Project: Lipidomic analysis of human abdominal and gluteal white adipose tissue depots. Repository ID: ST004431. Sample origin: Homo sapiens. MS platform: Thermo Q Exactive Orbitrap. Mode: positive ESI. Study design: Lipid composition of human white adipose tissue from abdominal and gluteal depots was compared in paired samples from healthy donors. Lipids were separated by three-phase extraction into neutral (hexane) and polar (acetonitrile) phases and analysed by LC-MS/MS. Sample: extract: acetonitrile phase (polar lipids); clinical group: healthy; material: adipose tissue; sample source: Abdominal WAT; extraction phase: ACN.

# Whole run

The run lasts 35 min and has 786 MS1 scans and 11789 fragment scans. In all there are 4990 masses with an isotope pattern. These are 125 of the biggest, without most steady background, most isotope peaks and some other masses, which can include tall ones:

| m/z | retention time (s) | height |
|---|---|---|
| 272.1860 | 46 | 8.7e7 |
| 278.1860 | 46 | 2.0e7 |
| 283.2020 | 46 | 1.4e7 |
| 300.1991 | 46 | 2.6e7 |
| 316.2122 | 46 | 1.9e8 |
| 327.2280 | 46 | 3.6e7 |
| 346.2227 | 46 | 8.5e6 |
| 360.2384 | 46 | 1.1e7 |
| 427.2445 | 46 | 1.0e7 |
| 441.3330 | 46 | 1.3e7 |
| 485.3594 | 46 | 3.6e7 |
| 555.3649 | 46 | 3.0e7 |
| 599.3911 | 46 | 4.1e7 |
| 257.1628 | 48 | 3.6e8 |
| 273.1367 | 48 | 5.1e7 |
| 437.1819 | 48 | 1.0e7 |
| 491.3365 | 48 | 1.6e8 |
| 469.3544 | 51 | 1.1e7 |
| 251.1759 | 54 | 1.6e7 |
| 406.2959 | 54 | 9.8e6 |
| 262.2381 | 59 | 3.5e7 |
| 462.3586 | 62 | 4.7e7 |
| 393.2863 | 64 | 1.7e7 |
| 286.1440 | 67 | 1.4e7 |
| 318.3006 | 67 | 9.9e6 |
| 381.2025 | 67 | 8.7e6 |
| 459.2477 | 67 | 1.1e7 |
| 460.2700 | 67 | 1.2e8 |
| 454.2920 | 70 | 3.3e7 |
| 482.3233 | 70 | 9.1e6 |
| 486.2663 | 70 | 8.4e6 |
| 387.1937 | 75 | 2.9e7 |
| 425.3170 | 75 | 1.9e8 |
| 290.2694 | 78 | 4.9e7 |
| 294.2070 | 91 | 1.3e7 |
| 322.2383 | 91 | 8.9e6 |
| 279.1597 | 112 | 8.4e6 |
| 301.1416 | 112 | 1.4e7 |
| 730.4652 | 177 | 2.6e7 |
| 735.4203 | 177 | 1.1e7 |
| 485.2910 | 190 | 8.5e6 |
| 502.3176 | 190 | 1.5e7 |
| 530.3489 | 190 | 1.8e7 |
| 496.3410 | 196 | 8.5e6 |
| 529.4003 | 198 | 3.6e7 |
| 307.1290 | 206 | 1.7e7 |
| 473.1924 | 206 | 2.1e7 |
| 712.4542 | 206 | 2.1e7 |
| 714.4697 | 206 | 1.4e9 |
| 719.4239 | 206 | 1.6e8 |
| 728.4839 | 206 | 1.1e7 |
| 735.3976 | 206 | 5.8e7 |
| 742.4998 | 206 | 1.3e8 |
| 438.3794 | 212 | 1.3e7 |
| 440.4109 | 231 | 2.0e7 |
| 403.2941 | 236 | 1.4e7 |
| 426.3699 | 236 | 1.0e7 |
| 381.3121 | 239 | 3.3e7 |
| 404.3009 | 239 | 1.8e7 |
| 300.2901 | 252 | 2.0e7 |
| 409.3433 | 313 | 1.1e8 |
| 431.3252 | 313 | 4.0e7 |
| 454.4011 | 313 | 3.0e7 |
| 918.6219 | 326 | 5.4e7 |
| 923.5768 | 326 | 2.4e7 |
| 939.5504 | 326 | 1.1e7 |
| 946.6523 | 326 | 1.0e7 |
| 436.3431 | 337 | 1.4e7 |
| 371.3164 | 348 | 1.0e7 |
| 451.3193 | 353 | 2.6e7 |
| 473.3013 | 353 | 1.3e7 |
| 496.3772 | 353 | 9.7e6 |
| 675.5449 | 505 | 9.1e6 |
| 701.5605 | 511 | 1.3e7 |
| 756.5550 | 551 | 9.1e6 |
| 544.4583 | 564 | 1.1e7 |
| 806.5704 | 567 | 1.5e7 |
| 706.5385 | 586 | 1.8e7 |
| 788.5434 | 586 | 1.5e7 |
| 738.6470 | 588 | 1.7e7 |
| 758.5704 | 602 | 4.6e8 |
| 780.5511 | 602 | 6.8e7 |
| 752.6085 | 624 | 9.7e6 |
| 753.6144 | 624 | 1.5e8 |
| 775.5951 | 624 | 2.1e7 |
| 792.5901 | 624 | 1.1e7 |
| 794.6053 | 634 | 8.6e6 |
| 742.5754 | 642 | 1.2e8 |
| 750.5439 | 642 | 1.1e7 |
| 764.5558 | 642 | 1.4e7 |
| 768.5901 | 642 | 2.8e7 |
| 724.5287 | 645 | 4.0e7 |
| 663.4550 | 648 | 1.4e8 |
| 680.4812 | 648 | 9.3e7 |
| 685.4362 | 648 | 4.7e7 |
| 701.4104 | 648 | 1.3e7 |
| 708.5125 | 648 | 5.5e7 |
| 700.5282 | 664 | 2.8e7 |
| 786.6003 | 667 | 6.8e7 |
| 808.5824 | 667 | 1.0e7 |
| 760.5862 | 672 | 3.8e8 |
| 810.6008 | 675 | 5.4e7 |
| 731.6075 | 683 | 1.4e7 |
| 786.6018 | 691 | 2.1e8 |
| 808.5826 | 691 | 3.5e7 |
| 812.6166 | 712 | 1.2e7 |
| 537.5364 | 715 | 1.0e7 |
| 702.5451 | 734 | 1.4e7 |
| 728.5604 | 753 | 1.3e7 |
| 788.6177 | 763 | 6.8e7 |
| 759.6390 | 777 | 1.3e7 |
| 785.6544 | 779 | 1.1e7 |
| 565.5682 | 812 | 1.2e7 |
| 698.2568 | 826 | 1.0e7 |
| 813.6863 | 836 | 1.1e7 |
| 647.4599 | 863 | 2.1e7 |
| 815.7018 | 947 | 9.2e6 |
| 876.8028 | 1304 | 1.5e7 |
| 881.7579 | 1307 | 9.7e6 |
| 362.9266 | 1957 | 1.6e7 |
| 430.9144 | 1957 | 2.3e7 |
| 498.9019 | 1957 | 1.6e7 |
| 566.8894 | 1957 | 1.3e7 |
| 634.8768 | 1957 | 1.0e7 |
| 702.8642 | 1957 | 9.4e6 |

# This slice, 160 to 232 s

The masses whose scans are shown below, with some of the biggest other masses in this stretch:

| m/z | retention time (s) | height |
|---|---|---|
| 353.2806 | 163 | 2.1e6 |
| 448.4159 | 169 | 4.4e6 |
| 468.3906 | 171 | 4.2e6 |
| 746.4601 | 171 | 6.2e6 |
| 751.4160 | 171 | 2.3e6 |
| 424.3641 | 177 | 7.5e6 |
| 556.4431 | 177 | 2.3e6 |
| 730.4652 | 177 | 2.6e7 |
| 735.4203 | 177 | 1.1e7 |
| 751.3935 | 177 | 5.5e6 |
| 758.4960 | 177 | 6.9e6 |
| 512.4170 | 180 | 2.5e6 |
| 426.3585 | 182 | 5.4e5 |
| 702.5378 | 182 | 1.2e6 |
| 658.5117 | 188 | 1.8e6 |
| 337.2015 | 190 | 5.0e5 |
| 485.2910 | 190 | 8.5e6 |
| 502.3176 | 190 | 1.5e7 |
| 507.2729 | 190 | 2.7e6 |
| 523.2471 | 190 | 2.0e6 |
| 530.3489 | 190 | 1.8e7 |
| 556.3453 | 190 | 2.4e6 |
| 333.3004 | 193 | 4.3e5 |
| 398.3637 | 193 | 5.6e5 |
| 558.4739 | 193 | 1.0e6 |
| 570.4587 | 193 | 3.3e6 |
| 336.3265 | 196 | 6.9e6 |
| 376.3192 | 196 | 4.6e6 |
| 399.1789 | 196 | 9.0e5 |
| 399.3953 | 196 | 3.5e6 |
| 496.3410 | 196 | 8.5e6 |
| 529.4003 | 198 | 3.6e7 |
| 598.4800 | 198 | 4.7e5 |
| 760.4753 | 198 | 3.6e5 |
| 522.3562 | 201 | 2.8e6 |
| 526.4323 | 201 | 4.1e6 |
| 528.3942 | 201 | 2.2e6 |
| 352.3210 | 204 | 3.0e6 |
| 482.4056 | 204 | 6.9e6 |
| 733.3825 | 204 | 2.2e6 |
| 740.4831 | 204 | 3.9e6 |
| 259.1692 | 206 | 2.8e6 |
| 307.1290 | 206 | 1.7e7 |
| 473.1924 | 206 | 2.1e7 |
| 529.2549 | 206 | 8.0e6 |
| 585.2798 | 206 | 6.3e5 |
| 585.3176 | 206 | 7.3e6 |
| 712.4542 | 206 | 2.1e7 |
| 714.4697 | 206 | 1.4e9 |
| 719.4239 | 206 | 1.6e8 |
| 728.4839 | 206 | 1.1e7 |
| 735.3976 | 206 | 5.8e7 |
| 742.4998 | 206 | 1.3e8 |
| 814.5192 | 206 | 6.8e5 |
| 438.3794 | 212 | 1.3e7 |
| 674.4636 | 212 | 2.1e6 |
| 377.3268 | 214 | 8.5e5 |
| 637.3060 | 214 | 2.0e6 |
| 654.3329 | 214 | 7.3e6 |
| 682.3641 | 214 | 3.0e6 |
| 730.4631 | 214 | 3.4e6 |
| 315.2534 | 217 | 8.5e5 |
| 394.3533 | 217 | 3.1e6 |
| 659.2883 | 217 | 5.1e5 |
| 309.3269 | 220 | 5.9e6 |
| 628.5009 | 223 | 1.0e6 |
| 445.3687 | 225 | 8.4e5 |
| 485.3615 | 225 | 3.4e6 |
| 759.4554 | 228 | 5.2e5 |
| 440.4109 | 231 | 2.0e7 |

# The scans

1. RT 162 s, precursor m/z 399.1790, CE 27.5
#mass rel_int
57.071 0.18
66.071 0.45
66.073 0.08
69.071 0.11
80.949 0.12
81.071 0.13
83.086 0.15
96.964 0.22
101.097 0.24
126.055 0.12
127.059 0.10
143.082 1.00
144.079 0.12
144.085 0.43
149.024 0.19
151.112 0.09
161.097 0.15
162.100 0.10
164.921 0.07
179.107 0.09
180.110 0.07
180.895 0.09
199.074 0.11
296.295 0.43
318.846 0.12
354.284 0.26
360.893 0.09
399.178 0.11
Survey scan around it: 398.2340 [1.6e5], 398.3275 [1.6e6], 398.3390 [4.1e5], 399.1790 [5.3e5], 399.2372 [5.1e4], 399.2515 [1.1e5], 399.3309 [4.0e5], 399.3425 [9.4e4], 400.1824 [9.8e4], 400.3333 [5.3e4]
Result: Composition C18H32KO7+; not identified further. This ion alone may not settle the call. Some main peaks are unassigned, so the spectrum may be mixed. The spectrum may be mixed.

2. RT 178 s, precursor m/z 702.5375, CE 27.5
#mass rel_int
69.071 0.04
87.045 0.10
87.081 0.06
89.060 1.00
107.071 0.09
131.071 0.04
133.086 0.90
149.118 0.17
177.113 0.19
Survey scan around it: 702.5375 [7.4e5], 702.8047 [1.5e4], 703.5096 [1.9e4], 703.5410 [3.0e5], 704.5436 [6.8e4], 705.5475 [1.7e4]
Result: C35H76NO12+; most likely C35H72O12 as [M+NH4]+. No structure assigned. Likely class: Organooxygen compounds.
Assigned peaks: m/z 69.071 C5H9+ | m/z 87.045 C4H7O2+ | m/z 87.081 C5H11O+ | m/z 89.060 C4H9O2+ | m/z 107.071 C4H11O3+ | m/z 131.071 C6H11O3+ | m/z 133.086 C6H13O3+ | m/z 149.118 C7H17O3+ | m/z 177.113 C8H17O4+

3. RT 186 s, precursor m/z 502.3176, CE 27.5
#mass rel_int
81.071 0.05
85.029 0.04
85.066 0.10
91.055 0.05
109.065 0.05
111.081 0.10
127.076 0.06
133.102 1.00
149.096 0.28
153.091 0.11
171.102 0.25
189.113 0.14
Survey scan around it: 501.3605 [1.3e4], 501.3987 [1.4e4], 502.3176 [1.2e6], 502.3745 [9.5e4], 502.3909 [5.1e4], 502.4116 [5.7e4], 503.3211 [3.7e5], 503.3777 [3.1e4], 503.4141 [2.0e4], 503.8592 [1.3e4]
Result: Composition C29H44NO6+; not identified further. Likely class: Benzene and substituted derivatives.
Assigned peaks: m/z 81.071 C6H9+ | m/z 85.029 C4H5O2+ | m/z 85.066 C5H9O+ | m/z 91.055 C7H7+ | m/z 109.065 C7H9O+ | m/z 111.081 C7H11O+ | m/z 127.076 C7H11O2+ | m/z 133.102 C10H13+ | m/z 149.096 C10H13O+ | m/z 153.091 C9H13O2+ | m/z 171.102 C9H15O3+ | m/z 189.113 C9H17O4+

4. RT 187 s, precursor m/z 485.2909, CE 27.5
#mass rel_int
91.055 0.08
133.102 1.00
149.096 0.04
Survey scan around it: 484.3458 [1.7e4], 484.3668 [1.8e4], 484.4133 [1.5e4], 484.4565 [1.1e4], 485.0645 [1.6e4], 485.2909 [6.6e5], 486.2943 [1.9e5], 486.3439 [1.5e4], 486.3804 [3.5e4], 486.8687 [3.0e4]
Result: Comes out with scan 3, and the two masses fit one molecule, C29H40O6, as [M+NH4]+ there and [M+H]+ here. [M+H]+ of C29H40O6; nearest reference CCCc1ccc(C2OC(C(O)CO)C3OC(c4ccc(CCC)cc4)OC(CCC)C3O2)cc1, or a close isomer. Compound class: Benzenoids > Benzene and substituted derivatives.
Assigned peaks: m/z 91.055 C7H7+ | m/z 133.102 C10H13+ | m/z 149.096 C10H13O+

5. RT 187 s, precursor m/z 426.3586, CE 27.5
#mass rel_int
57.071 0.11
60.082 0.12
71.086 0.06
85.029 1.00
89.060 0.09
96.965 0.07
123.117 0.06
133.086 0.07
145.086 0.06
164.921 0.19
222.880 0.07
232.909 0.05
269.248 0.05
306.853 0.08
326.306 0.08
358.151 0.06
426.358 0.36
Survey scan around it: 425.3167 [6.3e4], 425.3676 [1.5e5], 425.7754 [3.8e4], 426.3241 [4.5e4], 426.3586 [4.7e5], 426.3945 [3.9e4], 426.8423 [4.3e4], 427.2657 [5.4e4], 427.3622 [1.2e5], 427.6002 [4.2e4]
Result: Composition C25H48NO4+; not identified further. Likely class: Fatty Acyls.
Assigned peaks: m/z 57.071 C4H9+ | m/z 60.082 C3H10N+ | m/z 71.086 C5H11+ | m/z 85.029 C4H5O2+ | m/z 123.117 C9H15+ | m/z 145.086 C7H13O3+ | m/z 426.358 C25H48NO4+ (precursor)

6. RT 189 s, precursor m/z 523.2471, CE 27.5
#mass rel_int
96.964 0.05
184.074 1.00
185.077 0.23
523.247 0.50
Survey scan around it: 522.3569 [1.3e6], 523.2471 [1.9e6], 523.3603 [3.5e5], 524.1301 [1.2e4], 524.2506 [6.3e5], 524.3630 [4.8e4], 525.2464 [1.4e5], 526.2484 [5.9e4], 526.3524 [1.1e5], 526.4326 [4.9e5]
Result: Comes out with scan 4, and together they fit one molecule, C29H40O6, as [M+H]+ there and [M+K]+ here. From this scan alone: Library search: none. Candidate ion formulas, none certain: C26H39N2O7S+, score 0.11.

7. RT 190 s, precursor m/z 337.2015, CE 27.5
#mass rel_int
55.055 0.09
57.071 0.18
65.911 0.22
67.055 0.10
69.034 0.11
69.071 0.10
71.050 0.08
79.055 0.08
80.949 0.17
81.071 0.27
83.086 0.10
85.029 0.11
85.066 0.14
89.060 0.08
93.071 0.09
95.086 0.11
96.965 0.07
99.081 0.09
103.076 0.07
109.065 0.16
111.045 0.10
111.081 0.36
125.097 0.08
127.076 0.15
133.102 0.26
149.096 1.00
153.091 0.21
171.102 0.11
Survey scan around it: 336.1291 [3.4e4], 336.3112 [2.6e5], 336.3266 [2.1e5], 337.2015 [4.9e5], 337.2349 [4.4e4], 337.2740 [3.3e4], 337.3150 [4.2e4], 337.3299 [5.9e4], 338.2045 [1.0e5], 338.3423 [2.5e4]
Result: C19H29O5+; most likely C19H28O5 as [M+H]+. No structure assigned.
Assigned peaks: m/z 55.055 C4H7+ | m/z 57.071 C4H9+ | m/z 67.055 C5H7+ | m/z 69.034 C4H5O+ | m/z 69.071 C5H9+ | m/z 71.050 C4H7O+ | m/z 79.055 C6H7+ | m/z 81.071 C6H9+ | m/z 83.086 C6H11+ | m/z 85.029 C4H5O2+ | m/z 85.066 C5H9O+ | m/z 93.071 C7H9+ | m/z 95.086 C7H11+ | m/z 99.081 C6H11O+ | m/z 103.076 C5H11O2+ | m/z 109.065 C7H9O+ | m/z 111.045 C6H7O2+ | m/z 111.081 C7H11O+ | m/z 125.097 C8H13O+ | m/z 127.076 C7H11O2+ | m/z 133.102 C10H13+ | m/z 149.096 C10H13O+ | m/z 153.091 C9H13O2+ | m/z 171.102 C9H15O3+

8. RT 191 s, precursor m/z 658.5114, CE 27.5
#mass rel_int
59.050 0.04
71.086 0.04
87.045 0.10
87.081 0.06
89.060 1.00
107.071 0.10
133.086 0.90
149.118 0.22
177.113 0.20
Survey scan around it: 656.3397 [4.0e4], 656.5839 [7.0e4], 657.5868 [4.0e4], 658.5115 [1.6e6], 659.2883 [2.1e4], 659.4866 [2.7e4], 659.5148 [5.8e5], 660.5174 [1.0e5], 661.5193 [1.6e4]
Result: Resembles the [M+NH4]+ spectrum of Polidocanol (CCCCCCCCCCCCOCCOCCOCCOCCOCCOCCOCCOCCOCCO, m/z 600.4681); the precursor differs by +C3H6O. (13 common, 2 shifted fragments) Likely C33H68O11, observed as [M+NH4]+. Treat the relationship as a lead only.
Assigned peaks: m/z 71.086 C5H11+ | m/z 87.045 C4H7O2+ | m/z 89.060 C4H9O2+ | m/z 107.071 C4H11O3+ | m/z 133.086 C6H13O3+ | m/z 149.118 C7H17O3+ | m/z 177.113 C8H17O4+

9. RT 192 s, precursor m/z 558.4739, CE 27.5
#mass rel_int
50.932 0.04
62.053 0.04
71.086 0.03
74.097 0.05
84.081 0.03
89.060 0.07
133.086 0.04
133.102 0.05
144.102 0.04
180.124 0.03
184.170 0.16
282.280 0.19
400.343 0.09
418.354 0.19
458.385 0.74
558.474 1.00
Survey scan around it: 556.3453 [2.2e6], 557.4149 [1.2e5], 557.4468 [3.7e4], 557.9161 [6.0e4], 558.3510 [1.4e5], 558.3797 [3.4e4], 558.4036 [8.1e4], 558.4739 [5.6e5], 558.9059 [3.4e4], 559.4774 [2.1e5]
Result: Composition C32H64NO6+; not identified further.
Assigned peaks: m/z 71.086 C5H11+ | m/z 74.097 C4H12N+ | m/z 84.081 C5H10N+ | m/z 133.102 C10H13+ | m/z 144.102 C7H14NO2+ | m/z 180.124 C7H18NO4+ | m/z 184.170 C11H22NO+ | m/z 282.280 C18H36NO+ | m/z 400.343 C23H46NO4+ | m/z 418.354 C23H48NO5+ | m/z 458.385 C26H52NO5+ | m/z 558.474 C32H64NO6+ (precursor)

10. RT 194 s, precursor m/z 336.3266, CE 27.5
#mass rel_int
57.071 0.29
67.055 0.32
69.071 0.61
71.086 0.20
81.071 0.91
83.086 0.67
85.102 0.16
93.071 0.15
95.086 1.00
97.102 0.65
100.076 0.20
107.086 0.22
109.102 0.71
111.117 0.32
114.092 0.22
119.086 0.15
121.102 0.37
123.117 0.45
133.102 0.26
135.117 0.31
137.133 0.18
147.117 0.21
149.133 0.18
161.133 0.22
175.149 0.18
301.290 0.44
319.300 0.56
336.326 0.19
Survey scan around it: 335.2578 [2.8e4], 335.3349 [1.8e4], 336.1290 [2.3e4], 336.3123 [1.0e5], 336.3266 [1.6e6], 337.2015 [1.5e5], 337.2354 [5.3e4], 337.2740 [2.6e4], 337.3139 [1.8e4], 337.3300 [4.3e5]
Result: Composition C22H42NO+; not identified further.
Assigned peaks: m/z 57.071 C4H9+ | m/z 67.055 C5H7+ | m/z 69.071 C5H9+ | m/z 71.086 C5H11+ | m/z 81.071 C6H9+ | m/z 83.086 C6H11+ | m/z 85.102 C6H13+ | m/z 93.071 C7H9+ | m/z 95.086 C7H11+ | m/z 97.102 C7H13+ | m/z 100.076 C5H10NO+ | m/z 107.086 C8H11+ | m/z 109.102 C8H13+ | m/z 111.117 C8H15+ | m/z 114.092 C6H12NO+ | m/z 119.086 C9H11+ | m/z 121.102 C9H13+ | m/z 123.117 C9H15+ | m/z 133.102 C10H13+ | m/z 135.117 C10H15+ | m/z 137.133 C10H17+ | m/z 147.117 C11H15+ | m/z 149.133 C11H17+ | m/z 161.133 C12H17+ | m/z 175.149 C13H19+ | m/z 301.290 C22H37+ (loss of H2O + NH3) | m/z 319.300 C22H39O+ (loss of NH3) | m/z 336.326 C22H42NO+ (precursor)

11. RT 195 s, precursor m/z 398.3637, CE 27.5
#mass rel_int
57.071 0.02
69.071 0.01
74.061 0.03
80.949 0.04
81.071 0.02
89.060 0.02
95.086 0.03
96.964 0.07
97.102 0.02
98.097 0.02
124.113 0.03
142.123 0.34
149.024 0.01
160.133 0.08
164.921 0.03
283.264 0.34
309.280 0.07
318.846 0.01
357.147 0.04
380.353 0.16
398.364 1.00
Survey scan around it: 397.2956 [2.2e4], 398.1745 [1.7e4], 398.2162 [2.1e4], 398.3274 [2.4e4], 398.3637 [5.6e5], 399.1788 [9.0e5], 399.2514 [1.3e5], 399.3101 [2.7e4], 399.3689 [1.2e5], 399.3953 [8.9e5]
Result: C24H48NO3+; most likely C24H47NO3 as [M+H]+. No structure assigned.
Assigned peaks: m/z 57.071 C4H9+ | m/z 69.071 C5H9+ | m/z 74.061 C3H8NO+ | m/z 81.071 C6H9+ | m/z 95.086 C7H11+ | m/z 97.102 C7H13+ | m/z 98.097 C6H12N+ | m/z 124.113 C8H14N+ | m/z 142.123 C8H16NO+ | m/z 160.133 C8H18NO2+ | m/z 283.264 C18H35O2+ | m/z 309.280 C20H37O2+ (loss of C4H11NO) | m/z 380.353 C24H46NO2+ (loss of H2O) | m/z 398.364 C24H48NO3+ (precursor)

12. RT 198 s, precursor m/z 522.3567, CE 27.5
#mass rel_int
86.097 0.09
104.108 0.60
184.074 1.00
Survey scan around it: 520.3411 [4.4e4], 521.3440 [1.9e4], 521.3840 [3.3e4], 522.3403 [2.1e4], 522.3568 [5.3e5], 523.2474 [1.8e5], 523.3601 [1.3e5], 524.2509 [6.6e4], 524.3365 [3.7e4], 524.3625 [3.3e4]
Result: lysophosphatidylcholine; LPC 18:1; C26H52NO7P; [M+H]+.
Assigned peaks: m/z 86.097 C5H12N+ | m/z 104.108 C5H14NO+ | m/z 184.074 C5H15NO4P+

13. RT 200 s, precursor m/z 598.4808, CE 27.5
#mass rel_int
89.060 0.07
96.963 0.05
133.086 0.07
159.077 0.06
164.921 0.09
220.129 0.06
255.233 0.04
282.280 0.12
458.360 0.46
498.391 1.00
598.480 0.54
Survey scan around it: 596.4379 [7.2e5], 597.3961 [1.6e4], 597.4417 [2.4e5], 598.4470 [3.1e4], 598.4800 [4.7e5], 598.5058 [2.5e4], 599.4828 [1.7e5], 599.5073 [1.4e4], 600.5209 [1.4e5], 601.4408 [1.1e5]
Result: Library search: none. Formula: undetermined. Small ions: 159.077 C6H11N2O3+, 133.086 C6H13O3+, 89.060 C4H9O2+.

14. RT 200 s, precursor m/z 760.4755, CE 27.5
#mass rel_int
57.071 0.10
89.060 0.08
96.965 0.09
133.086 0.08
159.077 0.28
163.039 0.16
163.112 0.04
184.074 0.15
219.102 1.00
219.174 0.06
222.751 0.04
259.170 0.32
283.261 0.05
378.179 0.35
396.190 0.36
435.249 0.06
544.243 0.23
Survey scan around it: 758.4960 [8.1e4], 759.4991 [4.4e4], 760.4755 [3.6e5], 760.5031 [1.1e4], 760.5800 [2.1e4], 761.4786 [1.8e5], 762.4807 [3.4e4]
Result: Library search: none. Formula: undetermined. Small ions: 159.077 C6H11N2O3+, 133.086 C6H13O3+, 89.060 C4H9O2+.

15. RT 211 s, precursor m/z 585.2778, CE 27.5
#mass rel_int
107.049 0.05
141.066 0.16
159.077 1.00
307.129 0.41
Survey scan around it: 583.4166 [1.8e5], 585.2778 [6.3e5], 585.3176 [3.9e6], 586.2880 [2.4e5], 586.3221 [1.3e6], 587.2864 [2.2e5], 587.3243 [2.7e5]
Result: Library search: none. Formula: undetermined. Small ions: 159.077 C6H11N2O3+, 141.066 C6H9N2O2+, 107.049 C7H7O+. The spectrum may be mixed.

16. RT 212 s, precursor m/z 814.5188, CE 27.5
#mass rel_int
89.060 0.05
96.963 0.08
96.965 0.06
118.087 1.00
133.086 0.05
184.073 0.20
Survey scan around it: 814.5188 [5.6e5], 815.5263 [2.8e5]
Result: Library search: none. Formula: undetermined. Small ions: 133.086 C6H13O3+, 118.087 C5H12NO2+, 89.060 C4H9O2+.

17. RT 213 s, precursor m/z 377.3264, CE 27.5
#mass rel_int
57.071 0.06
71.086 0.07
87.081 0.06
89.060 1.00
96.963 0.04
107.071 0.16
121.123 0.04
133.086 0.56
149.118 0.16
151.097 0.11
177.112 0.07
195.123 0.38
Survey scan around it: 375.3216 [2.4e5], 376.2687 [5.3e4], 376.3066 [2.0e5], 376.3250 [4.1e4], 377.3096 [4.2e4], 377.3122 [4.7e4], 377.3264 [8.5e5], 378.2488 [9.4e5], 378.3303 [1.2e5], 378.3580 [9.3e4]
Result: Tentatively 2-[2-[2-(2-tridecoxyethoxy)ethoxy]ethoxy]ethanol, CCCCCCCCCCCCCOCCOCCOCCOCCO or a related isomer (C21H44O5, [M+H]+). Likely class: Organooxygen compounds.
Assigned peaks: m/z 57.071 C4H9+ | m/z 71.086 C5H11+ | m/z 87.081 C5H11O+ | m/z 107.071 C4H11O3+ | m/z 149.118 C7H17O3+ | m/z 151.097 C6H15O4+ | m/z 195.123 C8H19O5+

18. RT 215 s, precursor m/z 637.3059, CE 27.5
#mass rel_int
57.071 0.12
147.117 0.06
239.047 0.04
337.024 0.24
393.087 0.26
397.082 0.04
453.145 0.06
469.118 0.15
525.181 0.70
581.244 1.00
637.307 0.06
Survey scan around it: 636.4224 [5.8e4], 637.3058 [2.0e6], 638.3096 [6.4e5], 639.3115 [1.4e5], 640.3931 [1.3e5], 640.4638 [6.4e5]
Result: Tentatively CC(C)(C)c1ccc(OP2(=O)OCC3(CO2)COP(=O)(Oc2ccc(C(C)(C)C)cc2C(C)(C)C)OC3)c(C(C)(C)C)c1 (C33H50O8P2, [M+H]+). Likely class: Organic phosphoric acids and derivatives.
Assigned peaks: m/z 57.071 C4H9+ | m/z 147.117 C11H15+ | m/z 239.047 C11H12O4P+ | m/z 337.024 C11H15O8P2+ | m/z 393.087 C15H23O8P2+ | m/z 469.118 C21H27O8P2+ | m/z 525.181 C25H35O8P2+ | m/z 581.244 C29H43O8P2+ (loss of C4H8) | m/z 637.307 C33H51O8P2+ (precursor)
Chance of each structure for C33H50O8P2 [M+H]+: 0.65 CC(C)(C)c1ccc(OP2(=O)OCC3(CO2)COP(=O)(Oc2ccc(C(C)(C)C)cc2C(C)(C)C)OC3)c(C(C)(C)C)c1 | 0.35 none of these

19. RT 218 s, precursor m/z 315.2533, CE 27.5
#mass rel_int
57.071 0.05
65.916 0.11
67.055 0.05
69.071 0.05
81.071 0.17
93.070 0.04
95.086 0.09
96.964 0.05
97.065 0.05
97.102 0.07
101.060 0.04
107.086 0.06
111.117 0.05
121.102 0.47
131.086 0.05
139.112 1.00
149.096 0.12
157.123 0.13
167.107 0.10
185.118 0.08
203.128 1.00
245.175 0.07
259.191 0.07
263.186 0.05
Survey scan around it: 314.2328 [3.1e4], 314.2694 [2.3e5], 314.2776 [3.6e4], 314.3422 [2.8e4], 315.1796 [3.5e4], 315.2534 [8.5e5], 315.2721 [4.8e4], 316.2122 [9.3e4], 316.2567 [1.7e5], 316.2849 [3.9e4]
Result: [M+H]+, C18H34O4, CCCCOC(=O)CCCCCCCCC(=O)OCCCC, Dibutyl sebacate [level 2]. Belongs to Fatty Acyls.
Assigned peaks: m/z 57.071 C4H9+ (piece *CCCC) | m/z 67.055 C5H7+ | m/z 69.071 C5H9+ | m/z 81.071 C6H9+ | m/z 93.070 C7H9+ | m/z 95.086 C7H11+ | m/z 97.065 C6H9O+ | m/z 97.102 C7H13+ | m/z 101.060 C5H9O2+ (piece *C(=O)OCCCC) | m/z 107.086 C8H11+ | m/z 111.117 C8H15+ | m/z 121.102 C9H13+ | m/z 131.086 C10H11+ | m/z 139.112 C9H15O+ | m/z 149.096 C10H13O+ | m/z 157.123 C9H17O2+ (piece *CCCCC(=O)OCCCC) | m/z 167.107 C10H15O2+ | m/z 185.118 C10H17O3+ | m/z 203.128 C10H19O4+ | m/z 259.191 C14H27O4+ (piece *OC(=O)CCCCCCCCC(=O)OCCCC)

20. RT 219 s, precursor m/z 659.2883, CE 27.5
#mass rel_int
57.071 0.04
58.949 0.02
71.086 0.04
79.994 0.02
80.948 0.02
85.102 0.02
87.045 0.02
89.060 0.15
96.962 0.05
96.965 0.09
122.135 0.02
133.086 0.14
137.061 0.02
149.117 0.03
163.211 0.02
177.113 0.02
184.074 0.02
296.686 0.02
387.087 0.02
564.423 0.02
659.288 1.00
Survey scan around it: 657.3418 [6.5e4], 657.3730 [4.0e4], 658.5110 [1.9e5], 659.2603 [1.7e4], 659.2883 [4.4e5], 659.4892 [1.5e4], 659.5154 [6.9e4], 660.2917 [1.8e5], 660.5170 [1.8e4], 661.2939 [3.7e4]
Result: Comes out with scan 18, and together they fit one molecule, C33H50O8P2, as [M+H]+ there and [M+Na]+ here. Tentatively CC(C)(C)c1ccc(OP2(=O)OCC3(CO2)COP(=O)(Oc2ccc(C(C)(C)C)cc2C(C)(C)C)OC3)c(C(C)(C)C)c1 (C33H50O8P2, [M+Na]+). This ion alone may not settle the call.
Assigned peaks: m/z 57.071 C4H9+ | m/z 71.086 C5H11+ | m/z 85.102 C6H13+ | m/z 87.045 C4H7O2+ | m/z 137.061 C8H9O2+ | m/z 149.117 C7H17O3+ | m/z 659.288 C33H50NaO8P2+ (precursor)

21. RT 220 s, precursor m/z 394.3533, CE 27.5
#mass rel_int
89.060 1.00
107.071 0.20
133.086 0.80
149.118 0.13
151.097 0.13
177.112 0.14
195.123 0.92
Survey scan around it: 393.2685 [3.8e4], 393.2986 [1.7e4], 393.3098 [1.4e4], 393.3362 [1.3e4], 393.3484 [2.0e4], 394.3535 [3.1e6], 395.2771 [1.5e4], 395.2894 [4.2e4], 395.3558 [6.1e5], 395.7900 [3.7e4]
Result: Elutes with scan 17, and the two masses fit one molecule, C21H44O5, as [M+H]+ there and [M+NH4]+ here. That would make the ion C21H48NO5+.
Assigned peaks: m/z 107.071 C4H11O3+ | m/z 149.118 C7H17O3+ | m/z 151.097 C6H15O4+ | m/z 195.123 C8H19O5+
Chance of each structure for C21H44O5 [M+NH4]+: 0.09 2-[2-[2-(2-tridecoxyethoxy)ethoxy]ethoxy]ethanol, CCCCCCCCCCCCCOCCOCCOCCOCCO | 0.06 2-[2-[2-(2-tridecan-7-yloxyethoxy)ethoxy]ethoxy]ethanol, CCCCCCC(CCCCCC)OCCOCCOCCOCCO | 0.04 CCCCCCCCCCCC(C)OCCOCCOCCOCCO (in silico) | 0.81 none of these

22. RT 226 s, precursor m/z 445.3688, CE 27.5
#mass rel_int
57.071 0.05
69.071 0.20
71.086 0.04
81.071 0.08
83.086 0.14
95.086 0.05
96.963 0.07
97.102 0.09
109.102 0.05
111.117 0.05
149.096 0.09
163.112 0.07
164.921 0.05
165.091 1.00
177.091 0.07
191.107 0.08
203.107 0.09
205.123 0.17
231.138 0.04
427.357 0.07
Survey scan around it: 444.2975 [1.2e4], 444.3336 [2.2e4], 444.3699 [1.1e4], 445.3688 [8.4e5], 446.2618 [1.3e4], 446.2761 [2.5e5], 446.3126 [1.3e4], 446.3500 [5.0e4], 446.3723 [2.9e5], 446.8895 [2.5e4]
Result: Composition C29H49O3+; not identified further. Likely class: Prenol lipids.
Assigned peaks: m/z 57.071 C4H9+ | m/z 69.071 C5H9+ | m/z 71.086 C5H11+ | m/z 81.071 C6H9+ | m/z 83.086 C6H11+ | m/z 95.086 C7H11+ | m/z 97.102 C7H13+ | m/z 109.102 C8H13+ | m/z 111.117 C8H15+ | m/z 149.096 C10H13O+ | m/z 163.112 C11H15O+ | m/z 165.091 C10H13O2+ | m/z 177.091 C11H13O2+ | m/z 191.107 C12H15O2+ | m/z 203.107 C13H15O2+ | m/z 205.123 C13H17O2+ | m/z 231.138 C15H19O2+ | m/z 427.357 C29H47O2+ (loss of H2O)

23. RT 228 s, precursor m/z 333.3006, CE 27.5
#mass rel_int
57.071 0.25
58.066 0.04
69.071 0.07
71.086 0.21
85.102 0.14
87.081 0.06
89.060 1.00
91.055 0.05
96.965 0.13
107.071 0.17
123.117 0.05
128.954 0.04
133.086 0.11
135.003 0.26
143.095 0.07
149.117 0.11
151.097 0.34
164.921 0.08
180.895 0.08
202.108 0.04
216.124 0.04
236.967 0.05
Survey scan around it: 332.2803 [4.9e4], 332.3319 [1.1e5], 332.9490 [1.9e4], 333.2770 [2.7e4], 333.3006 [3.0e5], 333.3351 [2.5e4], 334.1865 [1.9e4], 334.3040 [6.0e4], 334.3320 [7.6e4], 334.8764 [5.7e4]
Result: Tentatively 2-[2-(2-tridecoxyethoxy)ethoxy]ethanol, CCCCCCCCCCCCCOCCOCCOCCO or a related isomer (C19H40O4, [M+H]+). Likely class: Organooxygen compounds.
Assigned peaks: m/z 57.071 C4H9+ | m/z 69.071 C5H9+ | m/z 71.086 C5H11+ | m/z 85.102 C6H13+ | m/z 87.081 C5H11O+ | m/z 91.055 C7H7+ | m/z 107.071 C4H11O3+ | m/z 123.117 C9H15+ | m/z 149.117 C7H17O3+ | m/z 151.097 C6H15O4+

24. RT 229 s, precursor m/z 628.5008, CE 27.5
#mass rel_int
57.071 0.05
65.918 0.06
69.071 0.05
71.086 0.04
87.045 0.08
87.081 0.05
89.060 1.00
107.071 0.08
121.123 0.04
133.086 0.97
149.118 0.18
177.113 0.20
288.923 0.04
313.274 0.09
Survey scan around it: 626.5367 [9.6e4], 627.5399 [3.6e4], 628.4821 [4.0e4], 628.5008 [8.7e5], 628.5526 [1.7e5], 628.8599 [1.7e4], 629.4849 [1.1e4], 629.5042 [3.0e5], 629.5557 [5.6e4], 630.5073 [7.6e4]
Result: C32H70NO10+; most likely C32H66O10 as [M+NH4]+. No structure assigned. Likely class: Organooxygen compounds.
Assigned peaks: m/z 57.071 C4H9+ | m/z 69.071 C5H9+ | m/z 71.086 C5H11+ | m/z 87.045 C4H7O2+ | m/z 87.081 C5H11O+ | m/z 89.060 C4H9O2+ | m/z 107.071 C4H11O3+ | m/z 133.086 C6H13O3+ | m/z 149.118 C7H17O3+ | m/z 177.113 C8H17O4+ | m/z 313.274 C19H37O3+
Chance of each structure for C32H66O10 [M+NH4]+: 0.46 CCCCCCCCCCCCCCOCCOCCOCCOCCOCCOCCOCCOCCOCCO | 0.54 none of these

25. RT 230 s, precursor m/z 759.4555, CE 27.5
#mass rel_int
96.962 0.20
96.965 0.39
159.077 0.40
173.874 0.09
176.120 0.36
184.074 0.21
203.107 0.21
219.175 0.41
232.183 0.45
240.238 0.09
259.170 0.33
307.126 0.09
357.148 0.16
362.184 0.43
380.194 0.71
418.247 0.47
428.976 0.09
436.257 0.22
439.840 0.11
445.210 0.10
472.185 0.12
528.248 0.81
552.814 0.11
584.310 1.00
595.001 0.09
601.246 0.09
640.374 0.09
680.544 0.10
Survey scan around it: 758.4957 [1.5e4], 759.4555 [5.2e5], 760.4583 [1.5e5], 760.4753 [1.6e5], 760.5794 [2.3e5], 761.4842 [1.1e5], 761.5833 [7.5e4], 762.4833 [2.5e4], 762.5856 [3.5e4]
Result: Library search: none. Candidate ion formulas, none certain: C40H63N4O10+, score 0.13. Small ions: 159.077 C6H11N2O3+.

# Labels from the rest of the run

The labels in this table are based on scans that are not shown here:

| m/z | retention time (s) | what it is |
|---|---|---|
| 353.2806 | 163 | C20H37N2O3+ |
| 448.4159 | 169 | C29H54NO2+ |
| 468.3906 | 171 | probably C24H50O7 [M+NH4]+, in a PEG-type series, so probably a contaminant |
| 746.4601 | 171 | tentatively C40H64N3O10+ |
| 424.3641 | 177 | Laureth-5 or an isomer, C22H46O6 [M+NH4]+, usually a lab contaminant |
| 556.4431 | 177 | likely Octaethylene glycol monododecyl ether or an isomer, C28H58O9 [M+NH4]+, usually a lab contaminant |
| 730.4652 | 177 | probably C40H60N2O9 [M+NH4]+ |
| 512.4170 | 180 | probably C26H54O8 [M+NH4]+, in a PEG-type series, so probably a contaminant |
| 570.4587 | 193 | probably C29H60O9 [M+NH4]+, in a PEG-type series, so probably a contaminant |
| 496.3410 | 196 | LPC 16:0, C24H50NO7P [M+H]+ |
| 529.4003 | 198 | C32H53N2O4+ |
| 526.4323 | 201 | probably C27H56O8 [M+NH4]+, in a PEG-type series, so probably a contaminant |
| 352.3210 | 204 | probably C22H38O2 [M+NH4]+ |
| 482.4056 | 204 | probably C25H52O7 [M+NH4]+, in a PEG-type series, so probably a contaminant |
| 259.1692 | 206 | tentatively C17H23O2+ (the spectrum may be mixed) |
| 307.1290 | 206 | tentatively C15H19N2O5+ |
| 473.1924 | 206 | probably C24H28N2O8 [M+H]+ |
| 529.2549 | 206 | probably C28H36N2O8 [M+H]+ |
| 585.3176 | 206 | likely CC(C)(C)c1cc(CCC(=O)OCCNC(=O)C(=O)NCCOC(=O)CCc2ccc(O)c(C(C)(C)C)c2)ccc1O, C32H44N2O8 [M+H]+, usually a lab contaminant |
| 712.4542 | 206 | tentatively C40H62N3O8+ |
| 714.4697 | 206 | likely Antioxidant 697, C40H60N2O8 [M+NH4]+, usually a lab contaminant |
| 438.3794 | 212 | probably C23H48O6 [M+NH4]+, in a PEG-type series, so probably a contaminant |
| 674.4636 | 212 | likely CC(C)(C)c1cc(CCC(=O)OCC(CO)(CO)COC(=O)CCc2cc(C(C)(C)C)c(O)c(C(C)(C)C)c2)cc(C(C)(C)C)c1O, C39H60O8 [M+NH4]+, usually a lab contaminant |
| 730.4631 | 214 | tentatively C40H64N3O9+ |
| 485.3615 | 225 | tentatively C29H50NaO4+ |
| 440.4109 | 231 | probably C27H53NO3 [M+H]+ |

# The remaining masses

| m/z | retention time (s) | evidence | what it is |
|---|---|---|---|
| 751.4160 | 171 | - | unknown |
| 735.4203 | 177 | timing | probably [M+Na]+ of the molecule that gives 730.4652 (C40H60N2O9) |
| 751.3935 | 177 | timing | probably [M+K]+ of the molecule that gives 730.4652 (C40H60N2O9) |
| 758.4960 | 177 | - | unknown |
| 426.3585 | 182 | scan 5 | C25H48NO4+ |
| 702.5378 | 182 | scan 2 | probably C35H72O12 [M+NH4]+ |
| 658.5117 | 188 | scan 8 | probably C33H68O11 [M+NH4]+ |
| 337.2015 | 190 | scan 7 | probably C19H28O5 [M+H]+ |
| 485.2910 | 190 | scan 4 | tentatively CCCc1ccc(C2OC(C(O)CO)C3OC(c4ccc(CCC)cc4)OC(CCC)C3O2)cc1 or an isomer, C29H40O6 [M+H]+ |
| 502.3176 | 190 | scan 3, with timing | probably [M+NH4]+ of the molecule that gives 485.2910 (C29H40O6) |
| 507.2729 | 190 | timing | probably [M+Na]+ of the molecule that gives 485.2910 (C29H40O6) |
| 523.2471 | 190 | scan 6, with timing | probably [M+K]+ of the molecule that gives 485.2910 (C29H40O6) |
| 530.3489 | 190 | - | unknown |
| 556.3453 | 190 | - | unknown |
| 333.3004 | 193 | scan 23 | tentatively 2-[2-(2-tridecoxyethoxy)ethoxy]ethanol or an isomer, C19H40O4 [M+H]+, usually a lab contaminant |
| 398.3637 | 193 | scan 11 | probably C24H47NO3 [M+H]+ |
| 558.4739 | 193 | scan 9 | C32H64NO6+ |
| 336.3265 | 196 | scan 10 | C22H42NO+ |
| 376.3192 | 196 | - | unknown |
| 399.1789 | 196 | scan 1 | probably C18H32KO7+ (the spectrum may be mixed) |
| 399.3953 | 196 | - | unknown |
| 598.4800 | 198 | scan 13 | unknown |
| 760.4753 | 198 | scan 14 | unknown |
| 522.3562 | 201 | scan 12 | LPC 18:1, C26H52NO7P [M+H]+ |
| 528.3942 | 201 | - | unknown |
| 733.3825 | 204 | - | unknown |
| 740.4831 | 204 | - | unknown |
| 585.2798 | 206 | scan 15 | unknown |
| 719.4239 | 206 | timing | probably [M+Na]+ of the molecule that gives 714.4697 (likely Antioxidant 697), usually a lab contaminant |
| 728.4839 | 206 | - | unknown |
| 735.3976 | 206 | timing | probably [M+K]+ of the molecule that gives 714.4697 (likely Antioxidant 697), usually a lab contaminant |
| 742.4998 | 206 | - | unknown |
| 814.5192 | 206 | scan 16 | unknown |
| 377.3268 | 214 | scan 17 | tentatively 2-[2-[2-(2-tridecoxyethoxy)ethoxy]ethoxy]ethanol or an isomer, C21H44O5 [M+H]+, usually a lab contaminant |
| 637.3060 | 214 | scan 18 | tentatively CC(C)(C)c1ccc(OP2(=O)OCC3(CO2)COP(=O)(Oc2ccc(C(C)(C)C)cc2C(C)(C)C)OC3)c(C(C)(C)C)c1, C33H50O8P2 [M+H]+, usually a lab contaminant |
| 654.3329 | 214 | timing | probably [M+NH4]+ of the molecule that gives 637.3060 (C33H50O8P2), usually a lab contaminant |
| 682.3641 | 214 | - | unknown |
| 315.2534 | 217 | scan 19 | putatively Dibutyl sebacate, C18H34O4 [M+H]+, usually a lab contaminant |
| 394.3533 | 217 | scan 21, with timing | probably [M+NH4]+ of the molecule that gives 377.3268 (C21H44O5), usually a lab contaminant |
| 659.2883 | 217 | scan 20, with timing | probably [M+Na]+ of the molecule that gives 637.3060 (C33H50O8P2), usually a lab contaminant |
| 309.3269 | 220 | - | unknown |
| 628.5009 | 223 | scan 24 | probably C32H66O10 [M+NH4]+, in a PEG-type series, so probably a contaminant |
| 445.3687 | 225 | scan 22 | C29H49O3+ |
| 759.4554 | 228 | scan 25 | unknown |

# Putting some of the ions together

- At 177 s, 3 masses probably come from one molecule, C40H60N2O9: 730.4652 [M+NH4]+, 735.4203 [M+Na]+ and 751.3935 [M+K]+.
- At 190 s, 4 masses probably come from one molecule, tentatively CCCc1ccc(C2OC(C(O)CO)C3OC(c4ccc(CCC)cc4)OC(CCC)C3O2)cc1 or an isomer (C29H40O6): 485.2910 [M+H]+, 507.2729 [M+Na]+, 502.3176 [M+NH4]+ and 523.2471 [M+K]+.
- At 206 s, 3 masses probably come from one molecule, likely Antioxidant 697 (C40H60N2O8), usually a lab contaminant: 714.4697 [M+NH4]+, 719.4239 [M+Na]+ and 735.3976 [M+K]+.
- At 214 s, 3 masses probably come from one molecule, tentatively CC(C)(C)c1ccc(OP2(=O)OCC3(CO2)COP(=O)(Oc2ccc(C(C)(C)C)cc2C(C)(C)C)OC3)c(C(C)(C)C)c1 (C33H50O8P2), usually a lab contaminant: 637.3060 [M+H]+, 659.2883 [M+Na]+ and 654.3329 [M+NH4]+.
- At 214 s, 2 masses probably come from one molecule, tentatively 2-[2-[2-(2-tridecoxyethoxy)ethoxy]ethoxy]ethanol or an isomer (C21H44O5), usually a lab contaminant: 377.3268 [M+H]+ and 394.3533 [M+NH4]+.